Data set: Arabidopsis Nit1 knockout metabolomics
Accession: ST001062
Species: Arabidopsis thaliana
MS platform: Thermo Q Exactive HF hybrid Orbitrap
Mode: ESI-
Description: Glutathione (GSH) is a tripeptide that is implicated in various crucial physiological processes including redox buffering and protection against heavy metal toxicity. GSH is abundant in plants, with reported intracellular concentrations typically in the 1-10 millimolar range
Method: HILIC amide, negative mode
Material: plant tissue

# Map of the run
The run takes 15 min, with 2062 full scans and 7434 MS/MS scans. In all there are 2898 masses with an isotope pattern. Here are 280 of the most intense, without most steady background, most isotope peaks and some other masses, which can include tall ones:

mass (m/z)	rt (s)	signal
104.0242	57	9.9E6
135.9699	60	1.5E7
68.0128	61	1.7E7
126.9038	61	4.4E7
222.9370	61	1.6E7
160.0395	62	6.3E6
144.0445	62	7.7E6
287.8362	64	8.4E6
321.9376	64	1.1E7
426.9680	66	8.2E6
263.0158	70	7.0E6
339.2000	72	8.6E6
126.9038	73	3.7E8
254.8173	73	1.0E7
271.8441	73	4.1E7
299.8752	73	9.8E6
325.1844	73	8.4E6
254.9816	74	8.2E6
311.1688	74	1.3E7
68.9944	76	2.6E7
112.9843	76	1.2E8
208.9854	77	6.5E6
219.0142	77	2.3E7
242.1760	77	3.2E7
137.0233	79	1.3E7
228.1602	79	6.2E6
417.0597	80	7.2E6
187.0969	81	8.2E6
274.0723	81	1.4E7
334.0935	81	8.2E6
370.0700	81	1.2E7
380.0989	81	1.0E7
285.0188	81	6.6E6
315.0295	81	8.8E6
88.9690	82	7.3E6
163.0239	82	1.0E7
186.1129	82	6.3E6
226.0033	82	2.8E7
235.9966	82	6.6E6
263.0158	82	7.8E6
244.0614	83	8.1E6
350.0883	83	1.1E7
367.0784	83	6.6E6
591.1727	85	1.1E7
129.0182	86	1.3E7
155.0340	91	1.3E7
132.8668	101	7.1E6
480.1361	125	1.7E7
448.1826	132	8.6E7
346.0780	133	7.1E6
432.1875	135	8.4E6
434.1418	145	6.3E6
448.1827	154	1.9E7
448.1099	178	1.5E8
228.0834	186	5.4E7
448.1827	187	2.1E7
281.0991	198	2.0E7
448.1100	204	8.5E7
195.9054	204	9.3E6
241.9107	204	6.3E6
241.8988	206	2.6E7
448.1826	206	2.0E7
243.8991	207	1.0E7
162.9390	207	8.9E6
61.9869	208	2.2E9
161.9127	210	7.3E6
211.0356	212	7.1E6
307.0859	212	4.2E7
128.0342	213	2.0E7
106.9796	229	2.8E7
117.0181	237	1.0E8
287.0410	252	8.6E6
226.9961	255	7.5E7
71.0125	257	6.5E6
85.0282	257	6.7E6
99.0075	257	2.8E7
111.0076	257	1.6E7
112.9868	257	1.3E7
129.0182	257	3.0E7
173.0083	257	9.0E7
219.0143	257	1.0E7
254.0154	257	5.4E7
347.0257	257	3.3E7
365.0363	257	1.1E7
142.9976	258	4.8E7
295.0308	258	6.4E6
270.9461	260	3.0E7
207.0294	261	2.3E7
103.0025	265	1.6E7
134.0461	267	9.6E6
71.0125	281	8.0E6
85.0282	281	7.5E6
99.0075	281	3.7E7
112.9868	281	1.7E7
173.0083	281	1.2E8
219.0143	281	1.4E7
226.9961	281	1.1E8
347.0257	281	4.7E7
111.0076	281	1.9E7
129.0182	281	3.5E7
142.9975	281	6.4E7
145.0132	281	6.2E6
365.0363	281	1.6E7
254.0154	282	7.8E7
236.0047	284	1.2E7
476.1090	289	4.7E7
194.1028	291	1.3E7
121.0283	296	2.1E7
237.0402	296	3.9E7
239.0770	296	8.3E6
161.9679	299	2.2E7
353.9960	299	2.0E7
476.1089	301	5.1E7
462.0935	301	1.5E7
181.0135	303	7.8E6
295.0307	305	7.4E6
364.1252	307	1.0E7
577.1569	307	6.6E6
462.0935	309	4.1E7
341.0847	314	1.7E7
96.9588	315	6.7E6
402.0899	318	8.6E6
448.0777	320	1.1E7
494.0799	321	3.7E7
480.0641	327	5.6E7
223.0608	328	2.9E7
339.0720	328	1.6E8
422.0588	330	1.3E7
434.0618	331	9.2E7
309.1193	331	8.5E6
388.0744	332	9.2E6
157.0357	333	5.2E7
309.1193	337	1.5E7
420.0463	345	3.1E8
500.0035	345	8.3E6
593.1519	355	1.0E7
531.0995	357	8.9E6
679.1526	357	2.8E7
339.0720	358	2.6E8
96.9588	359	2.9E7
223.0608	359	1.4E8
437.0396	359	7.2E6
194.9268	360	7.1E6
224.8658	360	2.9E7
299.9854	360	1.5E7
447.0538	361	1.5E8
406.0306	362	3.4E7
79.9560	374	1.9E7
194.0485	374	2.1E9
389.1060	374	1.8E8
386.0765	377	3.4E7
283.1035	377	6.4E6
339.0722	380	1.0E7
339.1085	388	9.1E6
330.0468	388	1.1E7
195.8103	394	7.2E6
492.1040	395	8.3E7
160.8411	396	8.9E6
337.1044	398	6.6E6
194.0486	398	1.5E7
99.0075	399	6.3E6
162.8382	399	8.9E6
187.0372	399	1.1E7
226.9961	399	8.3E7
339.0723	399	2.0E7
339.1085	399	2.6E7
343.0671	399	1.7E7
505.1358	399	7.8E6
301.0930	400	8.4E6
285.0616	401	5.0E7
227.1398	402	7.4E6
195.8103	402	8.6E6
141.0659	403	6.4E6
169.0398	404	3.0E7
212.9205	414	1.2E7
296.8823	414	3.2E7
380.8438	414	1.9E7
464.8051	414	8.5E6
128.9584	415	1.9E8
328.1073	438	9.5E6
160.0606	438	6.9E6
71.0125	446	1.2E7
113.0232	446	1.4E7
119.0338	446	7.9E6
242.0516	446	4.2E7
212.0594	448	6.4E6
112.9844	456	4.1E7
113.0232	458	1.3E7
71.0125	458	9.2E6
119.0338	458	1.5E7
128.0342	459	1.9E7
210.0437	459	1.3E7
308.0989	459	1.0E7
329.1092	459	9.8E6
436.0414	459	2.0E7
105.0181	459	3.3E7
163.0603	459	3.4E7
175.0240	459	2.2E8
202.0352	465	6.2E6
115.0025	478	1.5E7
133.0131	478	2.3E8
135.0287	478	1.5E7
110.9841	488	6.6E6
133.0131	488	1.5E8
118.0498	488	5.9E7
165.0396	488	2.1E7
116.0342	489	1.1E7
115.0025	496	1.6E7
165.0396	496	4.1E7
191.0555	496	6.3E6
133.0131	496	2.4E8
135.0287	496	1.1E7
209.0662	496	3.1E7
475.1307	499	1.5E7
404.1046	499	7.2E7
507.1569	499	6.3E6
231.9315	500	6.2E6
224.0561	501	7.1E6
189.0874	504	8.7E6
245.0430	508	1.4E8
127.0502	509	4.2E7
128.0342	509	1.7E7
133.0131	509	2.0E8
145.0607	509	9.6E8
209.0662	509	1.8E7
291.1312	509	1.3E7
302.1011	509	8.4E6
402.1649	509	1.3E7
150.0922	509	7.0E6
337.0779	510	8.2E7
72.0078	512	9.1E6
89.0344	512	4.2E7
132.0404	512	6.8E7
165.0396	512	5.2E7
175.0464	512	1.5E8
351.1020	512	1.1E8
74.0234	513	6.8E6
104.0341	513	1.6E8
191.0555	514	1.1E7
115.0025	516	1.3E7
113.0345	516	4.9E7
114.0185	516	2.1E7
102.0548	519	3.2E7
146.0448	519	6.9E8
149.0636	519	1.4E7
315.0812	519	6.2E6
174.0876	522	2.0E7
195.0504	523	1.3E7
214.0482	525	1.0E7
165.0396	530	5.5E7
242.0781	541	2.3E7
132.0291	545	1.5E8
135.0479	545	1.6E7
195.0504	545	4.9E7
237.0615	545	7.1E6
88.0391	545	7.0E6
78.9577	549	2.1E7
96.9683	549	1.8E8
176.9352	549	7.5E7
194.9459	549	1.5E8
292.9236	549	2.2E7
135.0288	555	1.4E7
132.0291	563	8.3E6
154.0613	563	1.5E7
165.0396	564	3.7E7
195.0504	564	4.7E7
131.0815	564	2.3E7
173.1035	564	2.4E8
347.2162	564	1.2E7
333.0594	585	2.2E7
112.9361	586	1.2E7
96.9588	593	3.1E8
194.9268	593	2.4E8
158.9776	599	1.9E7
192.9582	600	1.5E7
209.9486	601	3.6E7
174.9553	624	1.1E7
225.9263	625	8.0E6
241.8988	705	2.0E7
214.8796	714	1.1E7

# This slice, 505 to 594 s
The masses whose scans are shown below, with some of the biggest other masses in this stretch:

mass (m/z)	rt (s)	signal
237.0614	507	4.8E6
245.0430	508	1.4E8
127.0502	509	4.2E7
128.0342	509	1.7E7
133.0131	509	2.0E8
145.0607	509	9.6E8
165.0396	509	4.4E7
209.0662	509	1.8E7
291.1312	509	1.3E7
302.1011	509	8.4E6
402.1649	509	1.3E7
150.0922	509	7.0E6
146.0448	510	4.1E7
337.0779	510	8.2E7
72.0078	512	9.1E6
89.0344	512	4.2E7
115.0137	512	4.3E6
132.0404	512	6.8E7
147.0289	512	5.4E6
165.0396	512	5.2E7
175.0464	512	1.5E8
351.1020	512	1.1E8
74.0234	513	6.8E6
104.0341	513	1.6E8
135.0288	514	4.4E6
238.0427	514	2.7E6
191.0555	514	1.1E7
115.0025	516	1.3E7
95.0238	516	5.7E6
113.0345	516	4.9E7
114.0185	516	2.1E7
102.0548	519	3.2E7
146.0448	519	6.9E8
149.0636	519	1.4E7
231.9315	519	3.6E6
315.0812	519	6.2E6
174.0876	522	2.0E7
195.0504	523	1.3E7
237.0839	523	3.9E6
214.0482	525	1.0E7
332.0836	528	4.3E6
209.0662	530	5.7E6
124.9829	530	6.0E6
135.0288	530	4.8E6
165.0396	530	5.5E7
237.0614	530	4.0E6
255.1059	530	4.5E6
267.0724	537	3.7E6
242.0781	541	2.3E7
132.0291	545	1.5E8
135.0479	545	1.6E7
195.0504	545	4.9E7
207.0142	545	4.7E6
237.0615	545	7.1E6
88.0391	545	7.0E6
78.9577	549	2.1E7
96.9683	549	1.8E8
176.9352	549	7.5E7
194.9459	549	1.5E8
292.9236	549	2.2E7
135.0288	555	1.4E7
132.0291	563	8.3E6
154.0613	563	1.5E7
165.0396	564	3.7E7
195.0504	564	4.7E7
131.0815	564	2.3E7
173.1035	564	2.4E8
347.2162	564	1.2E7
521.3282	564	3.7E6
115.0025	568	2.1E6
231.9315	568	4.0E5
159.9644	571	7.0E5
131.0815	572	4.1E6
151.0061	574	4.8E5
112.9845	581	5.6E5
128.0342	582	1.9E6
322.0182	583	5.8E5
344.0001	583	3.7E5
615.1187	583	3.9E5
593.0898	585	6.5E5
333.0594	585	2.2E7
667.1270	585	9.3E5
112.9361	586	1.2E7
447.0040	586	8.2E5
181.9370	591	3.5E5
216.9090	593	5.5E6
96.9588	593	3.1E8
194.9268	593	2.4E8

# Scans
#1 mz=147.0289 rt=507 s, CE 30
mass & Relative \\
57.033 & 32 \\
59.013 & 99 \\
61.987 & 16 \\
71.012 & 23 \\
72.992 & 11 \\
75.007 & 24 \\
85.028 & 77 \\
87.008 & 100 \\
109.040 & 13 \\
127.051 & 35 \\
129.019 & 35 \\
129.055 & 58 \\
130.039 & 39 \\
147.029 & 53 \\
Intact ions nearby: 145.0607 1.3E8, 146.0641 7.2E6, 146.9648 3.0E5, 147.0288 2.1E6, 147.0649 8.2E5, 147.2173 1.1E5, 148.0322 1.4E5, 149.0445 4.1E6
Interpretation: Neutral losses: C2H4O2 to 87.008. Best ion formula, uncertain: C5H7O5-. A better scan would help confirm this.

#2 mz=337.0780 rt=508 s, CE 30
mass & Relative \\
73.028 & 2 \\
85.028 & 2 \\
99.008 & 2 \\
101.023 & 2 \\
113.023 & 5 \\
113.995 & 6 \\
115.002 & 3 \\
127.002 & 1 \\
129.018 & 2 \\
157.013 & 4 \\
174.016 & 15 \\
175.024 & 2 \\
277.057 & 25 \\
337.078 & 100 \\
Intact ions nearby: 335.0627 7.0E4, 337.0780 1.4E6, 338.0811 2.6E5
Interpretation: Neutral losses: C2H4O2 to 277.057, C6H12O6 to 157.013. Ion formula C12H17O11-; adduct and structure open.

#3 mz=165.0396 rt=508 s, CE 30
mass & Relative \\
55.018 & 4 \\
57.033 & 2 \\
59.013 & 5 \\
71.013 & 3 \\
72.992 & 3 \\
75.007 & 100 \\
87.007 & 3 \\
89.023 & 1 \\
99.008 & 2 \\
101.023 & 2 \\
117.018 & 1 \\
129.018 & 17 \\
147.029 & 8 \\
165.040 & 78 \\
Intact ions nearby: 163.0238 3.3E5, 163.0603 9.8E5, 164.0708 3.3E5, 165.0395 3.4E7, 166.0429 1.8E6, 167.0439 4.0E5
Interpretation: Neutral losses: 2 H2O to 129.018. Peaks explained: 129.018 C5H5O4-, 75.007 C2H3O3-. Likely Xylonic acid, O=C(O)C(O)C(O)C(O)CO (C5H10O6, [M-H]-). Likely class: Organooxygen compounds.
Possible structures for C5H10O6 [M-H]- (probability):
Xylonic acid, O=C(O)C(O)C(O)C(O)CO: 79%
other: 21%

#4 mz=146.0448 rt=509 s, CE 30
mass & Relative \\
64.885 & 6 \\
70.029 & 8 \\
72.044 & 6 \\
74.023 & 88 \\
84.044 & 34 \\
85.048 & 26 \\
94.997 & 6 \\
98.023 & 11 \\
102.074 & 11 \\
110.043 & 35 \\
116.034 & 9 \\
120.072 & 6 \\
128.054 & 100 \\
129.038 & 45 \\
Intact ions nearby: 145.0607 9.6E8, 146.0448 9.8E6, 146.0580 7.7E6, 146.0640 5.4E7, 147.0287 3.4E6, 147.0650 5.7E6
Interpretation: Fragment formulas: 98.023 C4H4NO2-, 84.044 C4H6NO-, 74.023 C2H4NO2-. Ion formula C5H8NO4-; adduct and structure open. The spectrum may be mixed.

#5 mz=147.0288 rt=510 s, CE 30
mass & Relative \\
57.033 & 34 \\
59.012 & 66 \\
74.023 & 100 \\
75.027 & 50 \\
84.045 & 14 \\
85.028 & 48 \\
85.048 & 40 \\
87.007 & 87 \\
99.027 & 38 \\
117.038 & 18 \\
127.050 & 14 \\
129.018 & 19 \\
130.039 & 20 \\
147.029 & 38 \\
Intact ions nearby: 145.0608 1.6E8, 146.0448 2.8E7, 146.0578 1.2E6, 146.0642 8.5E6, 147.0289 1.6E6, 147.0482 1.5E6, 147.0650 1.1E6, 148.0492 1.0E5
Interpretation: Neutral losses: C2H4O2 to 87.007. Assigned product ions: 87.007 C3H3O3-, 59.012 C2H3O2-. Best ion formula, uncertain: C5H7O5-. The spectrum may be mixed.

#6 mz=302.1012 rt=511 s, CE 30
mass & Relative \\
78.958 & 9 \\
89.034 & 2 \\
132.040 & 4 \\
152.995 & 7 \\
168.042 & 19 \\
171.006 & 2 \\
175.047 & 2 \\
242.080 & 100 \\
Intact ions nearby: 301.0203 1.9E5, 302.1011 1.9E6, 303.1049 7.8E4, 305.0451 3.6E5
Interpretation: Fragment formulas: 168.042 C4H11NO4P-, 152.995 C3H6O5P-, 78.958 O3P-. Ion formula C9H21NO8P-; adduct and structure open.

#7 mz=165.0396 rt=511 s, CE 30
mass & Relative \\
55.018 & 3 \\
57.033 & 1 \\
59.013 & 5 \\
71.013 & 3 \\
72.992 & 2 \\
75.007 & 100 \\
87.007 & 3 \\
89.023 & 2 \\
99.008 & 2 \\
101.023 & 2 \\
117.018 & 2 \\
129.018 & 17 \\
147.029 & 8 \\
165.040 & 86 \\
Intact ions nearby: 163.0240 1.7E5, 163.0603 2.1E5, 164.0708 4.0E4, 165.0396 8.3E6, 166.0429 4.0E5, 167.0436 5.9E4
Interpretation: Neutral losses: 2 H2O to 129.018. Fragment formulas: 147.029 C5H7O5-, 129.018 C5H5O4-, 75.007 C2H3O3-, 59.013 C2H3O2-. Likely Xylonic acid, O=C(O)C(O)C(O)C(O)CO (C5H10O6, [M-H]-). Likely class: Organooxygen compounds.
Possible structures for C5H10O6 [M-H]- (probability):
Xylonic acid, O=C(O)C(O)C(O)C(O)CO: 78%
other: 22%

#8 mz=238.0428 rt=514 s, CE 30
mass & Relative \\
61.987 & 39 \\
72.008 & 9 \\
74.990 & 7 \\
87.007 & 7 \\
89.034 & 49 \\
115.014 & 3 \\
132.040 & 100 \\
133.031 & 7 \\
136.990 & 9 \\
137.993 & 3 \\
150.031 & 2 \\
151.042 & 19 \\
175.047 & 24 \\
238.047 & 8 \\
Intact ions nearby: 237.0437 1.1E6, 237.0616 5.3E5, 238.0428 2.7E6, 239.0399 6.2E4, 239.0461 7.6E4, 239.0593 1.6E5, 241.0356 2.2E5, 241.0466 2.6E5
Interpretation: Fragments with one fitting formula: 87.007 C3H3O3-, 72.008 C2H2NO2-.

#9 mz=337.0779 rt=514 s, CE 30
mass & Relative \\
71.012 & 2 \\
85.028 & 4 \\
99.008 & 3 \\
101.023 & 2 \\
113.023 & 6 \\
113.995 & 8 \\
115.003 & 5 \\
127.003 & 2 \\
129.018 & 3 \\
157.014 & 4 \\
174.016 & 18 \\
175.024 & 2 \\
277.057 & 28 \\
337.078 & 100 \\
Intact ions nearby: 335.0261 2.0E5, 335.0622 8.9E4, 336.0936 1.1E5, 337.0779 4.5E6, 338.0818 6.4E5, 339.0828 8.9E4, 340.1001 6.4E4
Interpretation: Neutral losses: C6H12O6 to 157.014. Fragments with one fitting formula: 127.003 C5H3O4-, 115.003 C4H3O4-, 113.023 C5H5O3-, 71.012 C3H3O2-. Possible markers: 113.023 (hexuronic acid or hexose fragment). Tentative formulas, best first: C13H13N4O7-, score 0.45.

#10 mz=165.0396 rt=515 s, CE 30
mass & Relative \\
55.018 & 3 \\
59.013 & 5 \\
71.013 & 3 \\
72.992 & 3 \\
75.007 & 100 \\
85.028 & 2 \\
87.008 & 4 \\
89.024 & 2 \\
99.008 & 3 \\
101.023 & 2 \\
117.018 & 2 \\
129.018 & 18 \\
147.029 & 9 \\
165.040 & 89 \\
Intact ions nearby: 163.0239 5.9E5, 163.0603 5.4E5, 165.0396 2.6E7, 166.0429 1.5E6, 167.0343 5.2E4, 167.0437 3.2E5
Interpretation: Neutral losses: 2 H2O to 129.018. Peaks explained: 147.029 C5H7O5-, 129.018 C5H5O4-, 75.007 C2H3O3-, 59.013 C2H3O2-. Likely Xylonic acid, O=C(O)C(O)C(O)C(O)CO (C5H10O6, [M-H]-).
Possible structures for C5H10O6 [M-H]- (probability):
Xylonic acid, O=C(O)C(O)C(O)C(O)CO: 79%
other: 21%

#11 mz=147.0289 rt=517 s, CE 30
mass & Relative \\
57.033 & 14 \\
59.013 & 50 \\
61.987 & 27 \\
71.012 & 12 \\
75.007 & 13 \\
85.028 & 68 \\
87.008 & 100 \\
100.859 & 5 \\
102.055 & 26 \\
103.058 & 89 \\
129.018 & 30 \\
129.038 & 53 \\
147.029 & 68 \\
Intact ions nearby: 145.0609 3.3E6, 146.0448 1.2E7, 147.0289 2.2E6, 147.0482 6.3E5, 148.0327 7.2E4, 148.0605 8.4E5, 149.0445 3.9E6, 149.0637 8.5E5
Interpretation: Neutral losses: H2O to 129.018, C2H4O2 to 87.008. Ion formula C5H7O5-; adduct and structure open. A better scan would help confirm this.

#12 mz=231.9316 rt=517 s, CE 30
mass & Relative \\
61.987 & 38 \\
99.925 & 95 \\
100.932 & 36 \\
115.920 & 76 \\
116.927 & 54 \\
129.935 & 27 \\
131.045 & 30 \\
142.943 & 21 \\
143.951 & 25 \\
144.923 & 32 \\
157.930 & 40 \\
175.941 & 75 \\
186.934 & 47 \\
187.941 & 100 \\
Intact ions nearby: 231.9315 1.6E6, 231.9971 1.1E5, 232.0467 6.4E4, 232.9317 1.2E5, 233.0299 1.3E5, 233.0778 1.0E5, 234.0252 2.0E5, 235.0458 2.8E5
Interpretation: Likely inorganic or metal-containing ion.

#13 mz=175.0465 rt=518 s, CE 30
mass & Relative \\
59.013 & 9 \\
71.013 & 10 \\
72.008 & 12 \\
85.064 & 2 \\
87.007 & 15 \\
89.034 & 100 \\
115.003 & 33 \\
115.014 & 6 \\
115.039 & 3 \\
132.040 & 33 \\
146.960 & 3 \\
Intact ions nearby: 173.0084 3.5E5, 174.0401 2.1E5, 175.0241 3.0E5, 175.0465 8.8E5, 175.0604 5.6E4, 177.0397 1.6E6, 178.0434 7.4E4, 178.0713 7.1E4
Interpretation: Neutral losses: HNCO to 132.040. Assigned product ions: 132.040 C3H6N3O3-, 89.034 C2H5N2O2-. Likely Allantoic acid, NC(=O)NC(NC(N)=O)C(=O)O (C4H8N4O4, [M-H]-).
Possible structures for C4H8N4O4 [M-H]- (probability):
Allantoic acid, NC(=O)NC(NC(N)=O)C(=O)O: 88%
other: 12%

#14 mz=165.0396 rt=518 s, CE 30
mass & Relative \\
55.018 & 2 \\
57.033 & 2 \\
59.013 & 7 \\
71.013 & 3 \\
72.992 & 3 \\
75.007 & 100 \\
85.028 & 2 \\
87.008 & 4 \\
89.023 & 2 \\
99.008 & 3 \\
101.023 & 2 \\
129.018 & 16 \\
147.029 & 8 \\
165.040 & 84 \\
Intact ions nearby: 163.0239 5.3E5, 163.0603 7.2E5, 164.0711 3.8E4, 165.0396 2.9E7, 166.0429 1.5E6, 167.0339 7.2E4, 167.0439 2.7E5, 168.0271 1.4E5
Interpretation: Neutral losses: 2 H2O to 129.018. Assigned product ions: 147.029 C5H7O5-, 129.018 C5H5O4-, 75.007 C2H3O3-, 59.013 C2H3O2-. Likely Xylonic acid, O=C(O)C(O)C(O)C(O)CO (C5H10O6, [M-H]-). Likely class: Organooxygen compounds.
Possible structures for C5H10O6 [M-H]- (probability):
Xylonic acid, O=C(O)C(O)C(O)C(O)CO: 79%
other: 21%

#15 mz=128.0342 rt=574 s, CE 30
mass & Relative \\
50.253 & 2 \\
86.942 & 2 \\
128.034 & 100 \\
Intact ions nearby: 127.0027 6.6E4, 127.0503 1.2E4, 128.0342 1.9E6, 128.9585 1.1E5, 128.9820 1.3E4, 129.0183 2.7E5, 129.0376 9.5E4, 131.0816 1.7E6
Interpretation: Best ion formula, uncertain: C5H6NO3-. A better scan would help confirm this.

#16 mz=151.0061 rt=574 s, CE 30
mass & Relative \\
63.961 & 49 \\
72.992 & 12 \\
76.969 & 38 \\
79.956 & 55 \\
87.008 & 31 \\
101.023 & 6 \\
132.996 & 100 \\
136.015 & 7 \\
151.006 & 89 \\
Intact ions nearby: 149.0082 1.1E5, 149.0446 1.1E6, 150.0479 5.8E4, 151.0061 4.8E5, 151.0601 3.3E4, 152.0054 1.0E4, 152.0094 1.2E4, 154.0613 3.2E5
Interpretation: Neutral losses: H2O to 132.996. Assigned ions: 132.996 C4H5O3S-, 87.008 C3H3O3-, 76.969 CHO2S-, 72.992 C2HO3-. Best ion formula, uncertain: C4H7O4S-.

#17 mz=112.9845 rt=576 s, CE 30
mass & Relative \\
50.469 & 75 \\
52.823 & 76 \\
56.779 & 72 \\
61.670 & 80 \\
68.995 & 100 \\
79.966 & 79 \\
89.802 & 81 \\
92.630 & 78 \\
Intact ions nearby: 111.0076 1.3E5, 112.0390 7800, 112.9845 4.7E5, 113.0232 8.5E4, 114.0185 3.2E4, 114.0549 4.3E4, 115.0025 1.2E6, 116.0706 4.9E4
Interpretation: Neutral losses: CO2 to 68.995. Ion formula C2F3O2-; adduct and structure open. A better scan would help confirm this. Much of the strong signal is not assigned to this ion.

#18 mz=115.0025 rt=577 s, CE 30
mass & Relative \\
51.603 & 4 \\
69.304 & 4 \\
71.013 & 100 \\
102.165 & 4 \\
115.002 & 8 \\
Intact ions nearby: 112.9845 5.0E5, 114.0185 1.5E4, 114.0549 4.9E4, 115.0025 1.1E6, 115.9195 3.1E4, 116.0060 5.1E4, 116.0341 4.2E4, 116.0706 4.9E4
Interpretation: Neutral losses: CO2 to 71.013. Likely formula C4H4O4 ([M-H]-, ion C4H3O4-). A better scan would help confirm this.
Possible structures for C4H4O4 [M-H]- (probability):
Fumaric acid, O=C(O)C=CC(=O)O: 34%
other: 66%

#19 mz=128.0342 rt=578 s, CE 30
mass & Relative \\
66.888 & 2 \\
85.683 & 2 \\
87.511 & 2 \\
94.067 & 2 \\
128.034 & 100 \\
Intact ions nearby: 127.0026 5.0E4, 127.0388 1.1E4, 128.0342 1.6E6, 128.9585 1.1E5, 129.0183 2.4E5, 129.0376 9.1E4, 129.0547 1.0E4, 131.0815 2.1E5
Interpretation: Best ion formula, uncertain: C5H6NO3-. A better scan would help confirm this.

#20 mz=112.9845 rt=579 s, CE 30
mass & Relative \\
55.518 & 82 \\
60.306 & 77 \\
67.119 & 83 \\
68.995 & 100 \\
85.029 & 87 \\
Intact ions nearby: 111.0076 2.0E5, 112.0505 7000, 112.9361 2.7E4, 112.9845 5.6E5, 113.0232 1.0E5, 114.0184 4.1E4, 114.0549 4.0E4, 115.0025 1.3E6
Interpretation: Neutral losses: CO2 to 68.995. Ion formula C2F3O2-; adduct and structure open. A better scan would help confirm this. Much of the strong signal is not assigned to this ion.

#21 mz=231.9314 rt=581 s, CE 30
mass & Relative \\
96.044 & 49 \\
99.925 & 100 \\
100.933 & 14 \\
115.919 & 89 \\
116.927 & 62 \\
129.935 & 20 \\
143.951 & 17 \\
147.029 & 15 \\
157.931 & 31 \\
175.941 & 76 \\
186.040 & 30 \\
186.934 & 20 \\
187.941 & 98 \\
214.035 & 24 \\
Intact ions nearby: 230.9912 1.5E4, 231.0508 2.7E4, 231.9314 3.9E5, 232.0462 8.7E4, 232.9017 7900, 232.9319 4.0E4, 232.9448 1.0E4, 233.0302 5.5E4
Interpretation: Likely inorganic or metal-containing ion.

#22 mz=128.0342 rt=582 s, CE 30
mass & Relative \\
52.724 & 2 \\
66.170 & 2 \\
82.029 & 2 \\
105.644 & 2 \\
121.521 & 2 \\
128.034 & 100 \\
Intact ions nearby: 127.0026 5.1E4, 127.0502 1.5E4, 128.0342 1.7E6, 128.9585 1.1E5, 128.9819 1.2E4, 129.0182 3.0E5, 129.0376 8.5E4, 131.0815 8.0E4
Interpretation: Neutral losses: CH2O2 to 82.029. Best ion formula, uncertain: C5H6NO3-. A better scan would help confirm this.

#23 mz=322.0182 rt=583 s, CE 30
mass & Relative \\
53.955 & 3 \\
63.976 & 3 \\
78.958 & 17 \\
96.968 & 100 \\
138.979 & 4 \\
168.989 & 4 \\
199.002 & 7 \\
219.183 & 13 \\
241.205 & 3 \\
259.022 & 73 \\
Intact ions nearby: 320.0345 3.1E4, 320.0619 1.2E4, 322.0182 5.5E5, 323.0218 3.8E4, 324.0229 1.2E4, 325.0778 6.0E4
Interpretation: Unknown.

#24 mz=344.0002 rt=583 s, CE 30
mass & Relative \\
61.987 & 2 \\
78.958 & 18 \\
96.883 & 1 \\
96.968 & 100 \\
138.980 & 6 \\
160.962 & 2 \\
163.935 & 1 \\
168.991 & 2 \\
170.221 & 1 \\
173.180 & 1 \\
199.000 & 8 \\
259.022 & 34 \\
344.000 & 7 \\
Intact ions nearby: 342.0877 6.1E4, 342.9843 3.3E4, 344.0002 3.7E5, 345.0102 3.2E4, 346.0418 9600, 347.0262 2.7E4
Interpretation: Likely inorganic or metal-containing ion.

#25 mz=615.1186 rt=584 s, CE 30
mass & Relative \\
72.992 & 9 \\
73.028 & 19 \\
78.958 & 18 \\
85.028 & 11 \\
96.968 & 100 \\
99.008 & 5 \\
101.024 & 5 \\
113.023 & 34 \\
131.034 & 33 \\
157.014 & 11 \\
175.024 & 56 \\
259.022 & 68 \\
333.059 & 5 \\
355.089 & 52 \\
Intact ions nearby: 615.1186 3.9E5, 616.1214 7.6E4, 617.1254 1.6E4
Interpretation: Tentative formulas, best first: C18H32O21P-, score 0.67; C19H28N4O17P-, score 0.11. Top candidate: [M-H]- of C18H33O21P. If C18H32O21P-: fragment formulas: 355.089 C16H20O7P-, 259.022 C13H7O6-, 175.024 C6H7O6-, 96.968 H2O4P-.

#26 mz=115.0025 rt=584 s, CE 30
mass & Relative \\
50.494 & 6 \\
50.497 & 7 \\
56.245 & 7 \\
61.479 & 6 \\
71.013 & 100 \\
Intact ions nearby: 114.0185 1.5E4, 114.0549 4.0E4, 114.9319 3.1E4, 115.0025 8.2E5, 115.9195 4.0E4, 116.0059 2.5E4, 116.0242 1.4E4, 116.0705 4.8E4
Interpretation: Neutral losses: CO2 to 71.013. Likely formula C4H4O4 ([M-H]-, ion C4H3O4-). A better scan would help confirm this.
Possible structures for C4H4O4 [M-H]- (probability):
Fumaric acid, O=C(O)C=CC(=O)O: 28%
3-hydroxy-4-oxobut-2-enoic acid, O=CC(O)=CC(=O)O: 3%
other: 69%

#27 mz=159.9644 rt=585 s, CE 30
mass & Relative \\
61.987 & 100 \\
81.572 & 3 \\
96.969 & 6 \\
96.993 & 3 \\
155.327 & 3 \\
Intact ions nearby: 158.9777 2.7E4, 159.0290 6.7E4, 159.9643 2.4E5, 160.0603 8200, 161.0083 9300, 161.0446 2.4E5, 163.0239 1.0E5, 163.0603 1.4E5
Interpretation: Neutral losses: H3PO4 to 61.987. Probably not a sample metabolite as such: salt cluster ion, H3NO7P-. A better scan would help confirm this.

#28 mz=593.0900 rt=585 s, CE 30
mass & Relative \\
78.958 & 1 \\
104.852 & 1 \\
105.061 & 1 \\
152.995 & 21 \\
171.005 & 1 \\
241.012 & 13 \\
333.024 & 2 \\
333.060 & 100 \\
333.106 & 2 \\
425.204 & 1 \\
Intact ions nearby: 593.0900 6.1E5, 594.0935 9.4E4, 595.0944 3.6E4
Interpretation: Tentative formulas, best first: C22H26O17P-, score 0.69. Top candidate: [M-H]- of C22H27O17P. If C22H26O17P-: assigned ions: 333.060 C16H13O8-, 152.995 C3H6O5P-.

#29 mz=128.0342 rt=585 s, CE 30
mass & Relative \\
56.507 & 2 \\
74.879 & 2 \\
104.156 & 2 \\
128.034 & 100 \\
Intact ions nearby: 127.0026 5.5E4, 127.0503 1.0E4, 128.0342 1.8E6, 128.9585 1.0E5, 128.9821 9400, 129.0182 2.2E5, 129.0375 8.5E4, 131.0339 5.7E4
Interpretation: Best ion formula, uncertain: C5H6NO3-. A better scan would help confirm this.

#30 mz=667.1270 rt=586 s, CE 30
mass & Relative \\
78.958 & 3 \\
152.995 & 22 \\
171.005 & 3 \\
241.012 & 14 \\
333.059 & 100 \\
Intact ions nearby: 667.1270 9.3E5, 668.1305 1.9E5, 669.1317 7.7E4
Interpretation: Peaks explained: 333.059 C16H13O8-, 152.995 C3H6O5P-. Best ion formula, uncertain: C18H37O22P2-.

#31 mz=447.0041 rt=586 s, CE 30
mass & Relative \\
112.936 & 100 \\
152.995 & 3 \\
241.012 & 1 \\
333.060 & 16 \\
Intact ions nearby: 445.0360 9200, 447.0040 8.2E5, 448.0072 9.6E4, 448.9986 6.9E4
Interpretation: Likely inorganic or metal-containing ion.

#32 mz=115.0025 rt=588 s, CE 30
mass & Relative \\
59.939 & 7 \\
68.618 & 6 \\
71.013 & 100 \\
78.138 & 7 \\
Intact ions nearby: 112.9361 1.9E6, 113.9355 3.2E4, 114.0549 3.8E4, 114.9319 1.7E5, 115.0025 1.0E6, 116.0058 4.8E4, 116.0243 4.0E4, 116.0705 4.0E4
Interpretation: Neutral losses: CO2 to 71.013. Likely formula C4H4O4 ([M-H]-, ion C4H3O4-). A better scan would help confirm this.
Possible structures for C4H4O4 [M-H]- (probability):
Fumaric acid, O=C(O)C=CC(=O)O: 25%
2-methyl-3-oxooxirane-2-carboxylic acid, CC1(C(=O)O)OC1=O: 3%
3-hydroxy-4-oxobut-2-enoic acid, O=CC(O)=CC(=O)O: 3%
other: 69%

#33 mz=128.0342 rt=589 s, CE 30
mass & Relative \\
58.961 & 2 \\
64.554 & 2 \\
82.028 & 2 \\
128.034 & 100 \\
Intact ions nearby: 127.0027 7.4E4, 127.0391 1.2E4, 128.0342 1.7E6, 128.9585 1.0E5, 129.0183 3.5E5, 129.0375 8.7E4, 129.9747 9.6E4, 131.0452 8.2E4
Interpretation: Neutral losses: CH2O2 to 82.028. Best ion formula, uncertain: C5H6NO3-. A better scan would help confirm this.

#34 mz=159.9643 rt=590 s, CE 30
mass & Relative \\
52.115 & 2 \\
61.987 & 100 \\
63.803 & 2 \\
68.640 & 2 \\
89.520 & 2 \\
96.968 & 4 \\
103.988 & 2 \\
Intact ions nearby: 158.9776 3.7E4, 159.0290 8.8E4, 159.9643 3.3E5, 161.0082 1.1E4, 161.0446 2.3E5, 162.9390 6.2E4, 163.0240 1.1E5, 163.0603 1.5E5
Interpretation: Neutral losses: H3PO4 to 61.987. Probably not a sample metabolite as such: salt cluster ion, H3NO7P-. A better scan would help confirm this.

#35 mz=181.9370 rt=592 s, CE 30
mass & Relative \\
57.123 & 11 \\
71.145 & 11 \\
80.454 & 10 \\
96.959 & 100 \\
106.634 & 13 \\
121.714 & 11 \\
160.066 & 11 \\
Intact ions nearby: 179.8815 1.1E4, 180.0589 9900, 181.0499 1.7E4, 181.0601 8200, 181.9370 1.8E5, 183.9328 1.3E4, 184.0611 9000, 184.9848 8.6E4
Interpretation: Likely inorganic or metal-containing ion. A better scan would help confirm this.

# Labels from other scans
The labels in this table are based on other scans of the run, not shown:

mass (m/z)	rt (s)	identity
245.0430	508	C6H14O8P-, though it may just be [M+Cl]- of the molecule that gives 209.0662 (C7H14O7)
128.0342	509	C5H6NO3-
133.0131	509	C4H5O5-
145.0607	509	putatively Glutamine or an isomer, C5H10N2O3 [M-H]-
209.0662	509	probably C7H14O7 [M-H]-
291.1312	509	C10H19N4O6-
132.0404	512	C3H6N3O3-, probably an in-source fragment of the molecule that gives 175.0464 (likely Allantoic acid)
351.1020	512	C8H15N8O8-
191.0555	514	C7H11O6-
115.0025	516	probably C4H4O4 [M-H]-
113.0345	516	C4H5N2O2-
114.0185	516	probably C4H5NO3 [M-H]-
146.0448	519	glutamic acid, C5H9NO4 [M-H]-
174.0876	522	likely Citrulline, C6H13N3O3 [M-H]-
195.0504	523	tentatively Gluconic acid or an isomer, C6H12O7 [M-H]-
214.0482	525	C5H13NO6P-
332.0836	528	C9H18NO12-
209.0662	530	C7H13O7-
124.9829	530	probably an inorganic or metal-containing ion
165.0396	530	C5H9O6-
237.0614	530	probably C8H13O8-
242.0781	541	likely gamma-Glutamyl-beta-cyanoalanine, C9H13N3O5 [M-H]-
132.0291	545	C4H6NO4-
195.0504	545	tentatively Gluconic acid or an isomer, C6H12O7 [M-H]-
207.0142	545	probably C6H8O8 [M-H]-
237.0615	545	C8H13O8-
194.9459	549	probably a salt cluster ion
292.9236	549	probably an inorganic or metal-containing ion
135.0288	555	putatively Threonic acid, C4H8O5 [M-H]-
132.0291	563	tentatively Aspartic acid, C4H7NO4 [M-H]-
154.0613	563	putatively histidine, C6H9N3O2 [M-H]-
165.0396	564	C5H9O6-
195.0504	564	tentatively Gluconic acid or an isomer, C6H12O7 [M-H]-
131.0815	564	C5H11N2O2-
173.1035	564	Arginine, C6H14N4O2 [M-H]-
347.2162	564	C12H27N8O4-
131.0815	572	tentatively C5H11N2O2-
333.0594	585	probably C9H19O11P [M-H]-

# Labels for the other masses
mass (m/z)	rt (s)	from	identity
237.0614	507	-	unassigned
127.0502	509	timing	probably [M-H-H2O]- of the molecule that gives 145.0607 (putatively Glutamine or an isomer)
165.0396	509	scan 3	likely Xylonic acid, C5H10O6 [M-H]-
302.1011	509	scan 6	probably C9H21NO8P-
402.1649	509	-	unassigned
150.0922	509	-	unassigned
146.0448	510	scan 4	probably C5H8NO4- (the spectrum may be mixed)
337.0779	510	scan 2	C12H17O11-
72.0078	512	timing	probably an in-source fragment of the molecule that gives 175.0464 (likely Allantoic acid)
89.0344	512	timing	probably an in-source fragment of the molecule that gives 175.0464 (likely Allantoic acid)
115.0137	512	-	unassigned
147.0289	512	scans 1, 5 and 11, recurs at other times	tentatively C5H7O5- (perhaps background, or a peak's tail)
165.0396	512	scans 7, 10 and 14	likely Xylonic acid, C5H10O6 [M-H]-
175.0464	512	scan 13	likely Allantoic acid, C4H8N4O4 [M-H]-
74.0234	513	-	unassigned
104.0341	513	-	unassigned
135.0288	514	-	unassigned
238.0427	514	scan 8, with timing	probably [M+NO3]- of the molecule that gives 175.0464 (likely Allantoic acid)
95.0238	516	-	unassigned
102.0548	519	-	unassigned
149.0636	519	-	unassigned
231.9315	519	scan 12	probably an inorganic or metal-containing ion
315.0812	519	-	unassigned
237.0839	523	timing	probably [M+NO3]- of the molecule that gives 174.0876 (likely Citrulline)
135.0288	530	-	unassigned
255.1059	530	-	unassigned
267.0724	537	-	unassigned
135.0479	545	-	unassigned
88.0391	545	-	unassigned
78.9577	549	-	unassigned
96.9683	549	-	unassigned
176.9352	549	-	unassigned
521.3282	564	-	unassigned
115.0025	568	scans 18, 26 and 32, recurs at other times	probably C4H4O4 [M-H]- (perhaps background, or a peak's tail)
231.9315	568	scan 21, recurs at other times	probably an inorganic or metal-containing ion (perhaps background, or a peak's tail)
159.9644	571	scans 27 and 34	probably a salt cluster ion
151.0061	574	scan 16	tentatively C4H7O4S-
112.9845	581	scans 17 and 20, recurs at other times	probably C2F3O2- (the spectrum may be mixed) (perhaps background, or a peak's tail)
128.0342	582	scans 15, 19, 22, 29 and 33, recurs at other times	tentatively C5H6NO3- (perhaps background, or a peak's tail)
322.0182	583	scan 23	unassigned
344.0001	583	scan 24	probably an inorganic or metal-containing ion
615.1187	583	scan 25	unassigned
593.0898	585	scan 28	unassigned
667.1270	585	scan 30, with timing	probably [2M-H]- of the molecule that gives 333.0594 (C9H19O11P)
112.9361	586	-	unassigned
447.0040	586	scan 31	probably an inorganic or metal-containing ion
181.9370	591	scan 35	probably an inorganic or metal-containing ion
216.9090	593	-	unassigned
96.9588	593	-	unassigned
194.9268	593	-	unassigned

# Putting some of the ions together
- At 509 s, 2 masses probably come from one molecule, putatively Glutamine or an isomer (C5H10N2O3): 145.0607 [M-H]- and 127.0502 [M-H-H2O]-.
- At 512 s, 5 masses probably come from one molecule, likely Allantoic acid (C4H8N4O4): 175.0464 [M-H]-, 238.0427 [M+NO3]-, 72.0078 fragment, 89.0344 fragment and 132.0404 fragment.
- At 522 s, 2 masses probably come from one molecule, likely Citrulline (C6H13N3O3): 174.0876 [M-H]- and 237.0839 [M+NO3]-.
- At 585 s, 2 masses probably come from one molecule, C9H19O11P: 333.0594 [M-H]- and 667.1270 [2M-H]-.